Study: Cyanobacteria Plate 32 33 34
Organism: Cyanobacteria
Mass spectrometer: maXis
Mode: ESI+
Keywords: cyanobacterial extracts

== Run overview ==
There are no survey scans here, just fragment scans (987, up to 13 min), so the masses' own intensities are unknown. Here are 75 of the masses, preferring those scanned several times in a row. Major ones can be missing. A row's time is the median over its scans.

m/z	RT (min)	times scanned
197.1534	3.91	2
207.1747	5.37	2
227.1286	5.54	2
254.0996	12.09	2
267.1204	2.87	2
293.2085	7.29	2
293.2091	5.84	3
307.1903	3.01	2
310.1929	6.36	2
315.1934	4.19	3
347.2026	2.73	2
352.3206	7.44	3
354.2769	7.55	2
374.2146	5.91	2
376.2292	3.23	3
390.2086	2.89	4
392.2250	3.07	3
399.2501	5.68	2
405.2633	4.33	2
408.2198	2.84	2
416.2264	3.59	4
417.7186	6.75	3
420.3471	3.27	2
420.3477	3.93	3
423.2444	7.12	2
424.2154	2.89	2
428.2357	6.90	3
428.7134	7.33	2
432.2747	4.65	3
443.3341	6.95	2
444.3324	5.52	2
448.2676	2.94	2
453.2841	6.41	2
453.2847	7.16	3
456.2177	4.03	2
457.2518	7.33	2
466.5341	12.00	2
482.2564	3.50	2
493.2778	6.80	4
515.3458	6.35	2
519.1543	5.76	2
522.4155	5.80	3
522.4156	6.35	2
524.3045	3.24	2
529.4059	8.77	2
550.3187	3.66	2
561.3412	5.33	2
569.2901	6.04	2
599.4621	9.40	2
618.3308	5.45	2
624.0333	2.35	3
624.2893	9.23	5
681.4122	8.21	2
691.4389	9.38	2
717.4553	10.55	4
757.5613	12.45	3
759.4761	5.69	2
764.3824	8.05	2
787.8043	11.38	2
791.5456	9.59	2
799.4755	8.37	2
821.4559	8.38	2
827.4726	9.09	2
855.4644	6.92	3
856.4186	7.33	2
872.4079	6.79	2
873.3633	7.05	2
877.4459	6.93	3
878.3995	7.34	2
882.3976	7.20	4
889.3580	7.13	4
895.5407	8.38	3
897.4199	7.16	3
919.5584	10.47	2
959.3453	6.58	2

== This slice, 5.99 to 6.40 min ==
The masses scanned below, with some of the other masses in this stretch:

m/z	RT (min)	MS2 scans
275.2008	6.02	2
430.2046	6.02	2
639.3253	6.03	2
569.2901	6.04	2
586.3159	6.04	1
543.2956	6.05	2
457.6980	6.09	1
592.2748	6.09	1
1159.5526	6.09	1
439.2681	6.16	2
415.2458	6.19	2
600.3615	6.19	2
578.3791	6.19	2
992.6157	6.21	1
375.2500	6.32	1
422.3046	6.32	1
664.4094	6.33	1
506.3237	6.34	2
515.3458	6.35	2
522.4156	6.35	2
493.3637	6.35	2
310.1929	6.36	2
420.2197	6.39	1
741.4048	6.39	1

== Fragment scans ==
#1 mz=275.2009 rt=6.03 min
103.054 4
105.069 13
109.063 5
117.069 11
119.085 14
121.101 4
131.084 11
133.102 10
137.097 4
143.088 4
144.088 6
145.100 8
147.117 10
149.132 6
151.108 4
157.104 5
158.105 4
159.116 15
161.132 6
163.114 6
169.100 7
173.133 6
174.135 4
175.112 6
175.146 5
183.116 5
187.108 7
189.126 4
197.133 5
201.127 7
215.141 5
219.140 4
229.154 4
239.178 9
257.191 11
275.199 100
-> Ion formula C18H27O2+; adduct and structure open.
Candidates for C18H28O3 [M+H-H2O]+, with the chance of each:
  FA 18:4+1O, CCC=CCC1C(=O)C=CC1CCCCCCCC(=O)O (0.05)
  not listed (0.95)
Fragment ions:
  275.199 precursor
  257.191 C18H25O+ (loss of H2O)
  239.178 C18H23+ (loss of 2 H2O)
  201.127 C14H17O+ (loss of C4H10O)
  197.133 C15H17+
  189.126 C13H17O+ (loss of C5H10O)
  175.112 C12H15O+
  173.133 C13H17+
  161.132 C12H17+
  159.116 C12H15+
  149.132 C11H17+
  147.117 C11H15+
  145.100 C11H13+
  137.097 C9H13O+
  133.102 C10H13+
  131.084 C10H11+
  121.101 C9H13+
  119.085 C9H11+
  117.069 C9H9+
  105.069 C8H9+
  103.054 C8H7+

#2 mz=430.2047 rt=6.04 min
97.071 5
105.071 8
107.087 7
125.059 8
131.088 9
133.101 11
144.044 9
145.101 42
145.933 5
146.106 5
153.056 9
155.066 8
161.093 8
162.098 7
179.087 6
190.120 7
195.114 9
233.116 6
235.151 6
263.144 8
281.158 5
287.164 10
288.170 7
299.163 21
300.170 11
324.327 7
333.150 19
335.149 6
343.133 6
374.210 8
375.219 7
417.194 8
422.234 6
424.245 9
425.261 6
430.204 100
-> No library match. No formula scored well. Fragments with one fitting formula: 145.101 C11H13+, 133.101 C10H13+.

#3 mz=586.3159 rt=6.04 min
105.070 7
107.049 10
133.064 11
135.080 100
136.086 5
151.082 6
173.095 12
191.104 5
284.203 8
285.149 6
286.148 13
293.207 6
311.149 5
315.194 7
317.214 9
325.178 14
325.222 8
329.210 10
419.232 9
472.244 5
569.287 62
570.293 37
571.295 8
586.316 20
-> C36H44NO6+; most likely C36H40O6 as [M+NH4]+. No structure assigned.
Candidates for C36H40O6 [M+NH4]+, with the chance of each:
  CC(C)(c1ccc(O)cc1)c1ccc(OCC(O)COc2ccc(C(C)(C)c3ccc(OCC4CO4)cc3)cc2)cc1 (0.34)
  CC1(C)c2ccc(cc2)OCC(O)COc2ccc(cc2)C(C)(C)c2ccc(cc2)OCC(O)COc2ccc1cc2 (0.24)
  not listed (0.42)
Fragment ions:
  586.316 precursor
  569.287 C36H41O6+ (loss of NH3)
  329.210 C21H29O3+
  325.178 C21H25O3+
  315.194 C20H27O3+
  311.149 C16H23O6+
  285.149 C18H21O3+
  284.203 C19H26NO+
  173.095 C12H13O+
  135.080 C9H11O+
  133.064 C9H9O+
  107.049 C7H7O+
  105.070 C8H9+

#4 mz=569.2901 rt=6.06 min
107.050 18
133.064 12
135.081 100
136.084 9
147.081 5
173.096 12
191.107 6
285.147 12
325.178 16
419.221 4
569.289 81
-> Elutes with scan 3, and together they fit one molecule, C36H40O6, as [M+NH4]+ there and [M+H]+ here. Tentatively CC(C)(c1ccc(O)cc1)c1ccc(OCC(O)COc2ccc(C(C)(C)c3ccc(OCC4CO4)cc3)cc2)cc1 or a related isomer (C36H40O6, [M+H]+). Class: Benzene and substituted derivatives.
Fragment ions:
  569.289 precursor
  419.221 C27H31O4+
  325.178 C21H25O3+
  285.147 C18H21O3+
  191.107 C12H15O2+
  173.096 C12H13O+
  147.081 C10H11O+
  135.081 C9H11O+
  133.064 C9H9O+
  107.050 C7H7O+

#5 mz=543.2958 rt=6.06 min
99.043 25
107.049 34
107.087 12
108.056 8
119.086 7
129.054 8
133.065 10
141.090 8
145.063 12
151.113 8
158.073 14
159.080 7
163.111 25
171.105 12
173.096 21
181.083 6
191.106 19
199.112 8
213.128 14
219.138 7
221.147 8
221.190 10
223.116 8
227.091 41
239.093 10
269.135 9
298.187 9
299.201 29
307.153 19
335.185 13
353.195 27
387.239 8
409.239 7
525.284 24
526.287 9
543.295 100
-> Best ion formula, uncertain: C31H43O8+.
Candidates for C31H42O8 [M+H]+, with the chance of each:
  COC(CCC(C)C1OC2(C=CC1C)C(C(=O)OC1COC(=O)C1)C(=O)C(C)CC2(C)C)c1cccc(O)c1 (0.14)
  not listed (0.86)
Fragment ions:
  543.295 precursor
  525.284 C31H41O7+ (loss of H2O)
  409.239 C26H33O4+
  387.239 C20H35O7+
  353.195 C19H29O6+
  335.185 C19H27O5+
  307.153 C17H23O5+
  299.201 C20H27O2+
  239.093 C12H15O5+
  227.091 C11H15O5+
  221.190 C15H25O+
  219.138 C14H19O2+
  213.128 C15H17O+
  199.112 C14H15O+
  191.106 C12H15O2+
  173.096 C12H13O+
  163.111 C11H15O+
  158.073 C11H10O+•
  141.090 C8H13O2+
  133.065 C9H9O+
  129.054 C6H9O3+
  119.086 C9H11+
  108.056 C7H8O+•
  107.087 C8H11+
  107.049 C7H7O+
  99.043 C5H7O2+

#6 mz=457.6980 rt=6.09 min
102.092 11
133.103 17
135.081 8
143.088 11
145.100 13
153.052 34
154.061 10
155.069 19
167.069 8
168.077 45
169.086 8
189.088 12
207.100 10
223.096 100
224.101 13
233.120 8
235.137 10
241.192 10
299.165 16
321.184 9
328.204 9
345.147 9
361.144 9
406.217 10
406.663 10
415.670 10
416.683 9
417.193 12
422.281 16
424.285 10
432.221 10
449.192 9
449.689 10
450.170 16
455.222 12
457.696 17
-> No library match. No formula scored well. Fragments with one fitting formula: 135.081 C9H11O+, 102.092 C5H12NO+.

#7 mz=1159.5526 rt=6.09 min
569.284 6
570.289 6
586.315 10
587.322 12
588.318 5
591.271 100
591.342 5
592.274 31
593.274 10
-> Comes out with scan 4, and together they fit one molecule, C36H40O6, as [M+H]+ there and [2M+Na]+ here. That would make the ion C72H80NaO12+.

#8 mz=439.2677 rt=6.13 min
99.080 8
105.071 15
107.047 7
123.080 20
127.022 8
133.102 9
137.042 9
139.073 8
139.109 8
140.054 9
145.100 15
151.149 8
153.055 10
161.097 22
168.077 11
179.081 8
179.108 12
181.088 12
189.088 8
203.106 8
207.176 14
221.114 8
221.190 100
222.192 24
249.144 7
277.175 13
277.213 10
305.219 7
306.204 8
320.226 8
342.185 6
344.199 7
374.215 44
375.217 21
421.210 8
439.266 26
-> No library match. No formula scored well. Fragments with one fitting formula: 151.149 C11H19+, 145.100 C11H13+.

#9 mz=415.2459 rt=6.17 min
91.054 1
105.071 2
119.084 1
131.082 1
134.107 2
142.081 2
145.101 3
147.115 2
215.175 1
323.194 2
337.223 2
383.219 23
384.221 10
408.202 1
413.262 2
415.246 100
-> C23H36NaO5+; most likely C23H36O5 as [M+Na]+. No structure assigned.
Fragment ions:
  415.246 precursor
  383.219 C22H32NaO4+ (loss of CH4O)
  145.101 C11H13+
  119.084 C9H11+
  105.071 C8H9+
  91.054 C7H7+

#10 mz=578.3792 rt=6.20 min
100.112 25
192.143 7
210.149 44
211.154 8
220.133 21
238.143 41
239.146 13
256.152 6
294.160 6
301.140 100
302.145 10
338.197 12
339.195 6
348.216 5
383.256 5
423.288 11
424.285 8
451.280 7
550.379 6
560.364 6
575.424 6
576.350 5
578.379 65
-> Best ion formula, uncertain: C31H52N3O7+. A better scan would help confirm this.
Fragment ions:
  578.379 precursor
  451.280 C24H39N2O6+
  348.216 C20H30NO4+
  338.197 C18H28NO5+
  301.140 C13H21N2O6+
  294.160 C18H20N3O+
  256.152 C8H22N3O6+
  238.143 C13H20NO3+
  220.133 C13H18NO2+
  210.149 C12H20NO2+
  100.112 C6H14N+

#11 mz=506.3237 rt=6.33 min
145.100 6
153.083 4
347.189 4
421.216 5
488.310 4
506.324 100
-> Best ion formula, uncertain: C30H45NNaO4+. This ion alone may not settle the call.

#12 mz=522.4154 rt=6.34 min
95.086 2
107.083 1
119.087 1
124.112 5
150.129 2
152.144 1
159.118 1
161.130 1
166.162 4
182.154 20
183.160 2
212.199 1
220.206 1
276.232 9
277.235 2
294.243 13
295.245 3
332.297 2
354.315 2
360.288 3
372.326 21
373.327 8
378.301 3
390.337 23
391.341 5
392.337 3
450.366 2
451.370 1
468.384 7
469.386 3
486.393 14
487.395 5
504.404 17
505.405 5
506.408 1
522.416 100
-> C31H56NO5+; most likely C31H55NO5 as [M+H]+. No structure assigned.
Fragment ions:
  522.416 precursor
  504.404 C31H54NO4+ (loss of H2O)
  486.393 C31H52NO3+ (loss of 2 H2O)
  468.384 C31H50NO2+ (loss of 3 H2O)
  392.337 C21H46NO5+
  390.337 C25H44NO2+
  378.301 C23H40NO3+
  372.326 C25H42NO+
  360.288 C23H38NO2+
  294.243 C18H32NO2+
  276.232 C18H30NO+
  220.206 C15H26N+
  212.199 C13H26NO+
  182.154 C11H20NO+
  159.118 C12H15+
  152.144 C10H18N+
  124.112 C8H14N+
  95.086 C7H11+

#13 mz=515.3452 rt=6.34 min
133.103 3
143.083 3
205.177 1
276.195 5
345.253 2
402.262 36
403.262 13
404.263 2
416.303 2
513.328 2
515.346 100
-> Ion formula C28H48N2NaO5+; adduct and structure open. Class: Carboxylic acids and derivatives. This ion alone may not settle the call.

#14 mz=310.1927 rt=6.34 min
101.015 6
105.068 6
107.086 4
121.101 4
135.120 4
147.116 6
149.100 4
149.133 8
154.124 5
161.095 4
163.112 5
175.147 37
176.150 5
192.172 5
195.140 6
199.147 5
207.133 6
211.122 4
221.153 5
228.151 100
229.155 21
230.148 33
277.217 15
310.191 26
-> [M+H]+ of C18H28ClNO; probably Janthielamide, CC(C)=CC(=O)NCCC(C)C=CCC(C)C=CC=CCl or a near isomer.
Fragment ions:
  310.191 precursor
  228.151 C13H23ClN+ (loss of C5H6O)
  199.147 C15H19+
  175.147 C13H19+
  163.112 C11H15O+
  161.095 C11H13O+
  149.133 C11H17+
  147.116 C11H15+
  121.101 C9H13+
  107.086 C8H11+
  101.015 C5H6Cl+

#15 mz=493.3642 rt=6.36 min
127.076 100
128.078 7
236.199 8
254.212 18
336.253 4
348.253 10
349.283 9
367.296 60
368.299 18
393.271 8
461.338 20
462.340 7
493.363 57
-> C28H49N2O5+; most likely C28H48N2O5 as [M+H]+. No structure assigned. Class: Carboxylic acids and derivatives.
Fragment ions:
  493.363 precursor
  461.338 C27H45N2O4+ (loss of CH4O)
  367.296 C21H39N2O3+
  349.283 C21H37N2O2+
  348.253 C21H34NO3+
  336.253 C20H34NO3+
  254.212 C15H28NO2+
  127.076 C7H11O2+

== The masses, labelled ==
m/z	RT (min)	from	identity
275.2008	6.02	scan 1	C18H27O2+
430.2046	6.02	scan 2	no label
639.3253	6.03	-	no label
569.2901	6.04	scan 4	tentatively CC(C)(c1ccc(O)cc1)c1ccc(OCC(O)COc2ccc(C(C)(C)c3ccc(OCC4CO4)cc3)cc2)cc1 or an isomer, C36H40O6 [M+H]+, usually a lab contaminant
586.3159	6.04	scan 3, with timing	probably [M+NH4]+ of the molecule that gives 569.2901 (C36H40O6), usually a lab contaminant
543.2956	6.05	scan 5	tentatively C31H43O8+
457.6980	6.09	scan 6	no label
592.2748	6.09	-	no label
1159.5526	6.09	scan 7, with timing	probably [2M+Na]+ of the molecule that gives 569.2901 (C36H40O6), usually a lab contaminant
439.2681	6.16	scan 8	no label
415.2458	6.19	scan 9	probably C23H36O5 [M+Na]+
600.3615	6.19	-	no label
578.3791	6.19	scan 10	tentatively C31H52N3O7+
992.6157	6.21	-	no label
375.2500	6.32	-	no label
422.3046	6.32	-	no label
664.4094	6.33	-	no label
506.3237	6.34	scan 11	tentatively C30H45NNaO4+
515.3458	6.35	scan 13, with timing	probably [M+Na]+ of the molecule that gives 493.3637 (C28H48N2O5)
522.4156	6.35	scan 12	probably C31H55NO5 [M+H]+
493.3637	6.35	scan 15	probably C28H48N2O5 [M+H]+
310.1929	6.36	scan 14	likely Janthielamide or an isomer, C18H28ClNO [M+H]+
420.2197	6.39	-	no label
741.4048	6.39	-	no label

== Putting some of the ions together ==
- At 6.04 min, 3 masses probably come from one molecule, tentatively CC(C)(c1ccc(O)cc1)c1ccc(OCC(O)COc2ccc(C(C)(C)c3ccc(OCC4CO4)cc3)cc2)cc1 or an isomer (C36H40O6), usually a lab contaminant: 569.2901 [M+H]+, 586.3159 [M+NH4]+ and 1159.5526 [2M+Na]+.
- At 6.35 min, 2 masses probably come from one molecule, C28H48N2O5: 493.3637 [M+H]+ and 515.3458 [M+Na]+.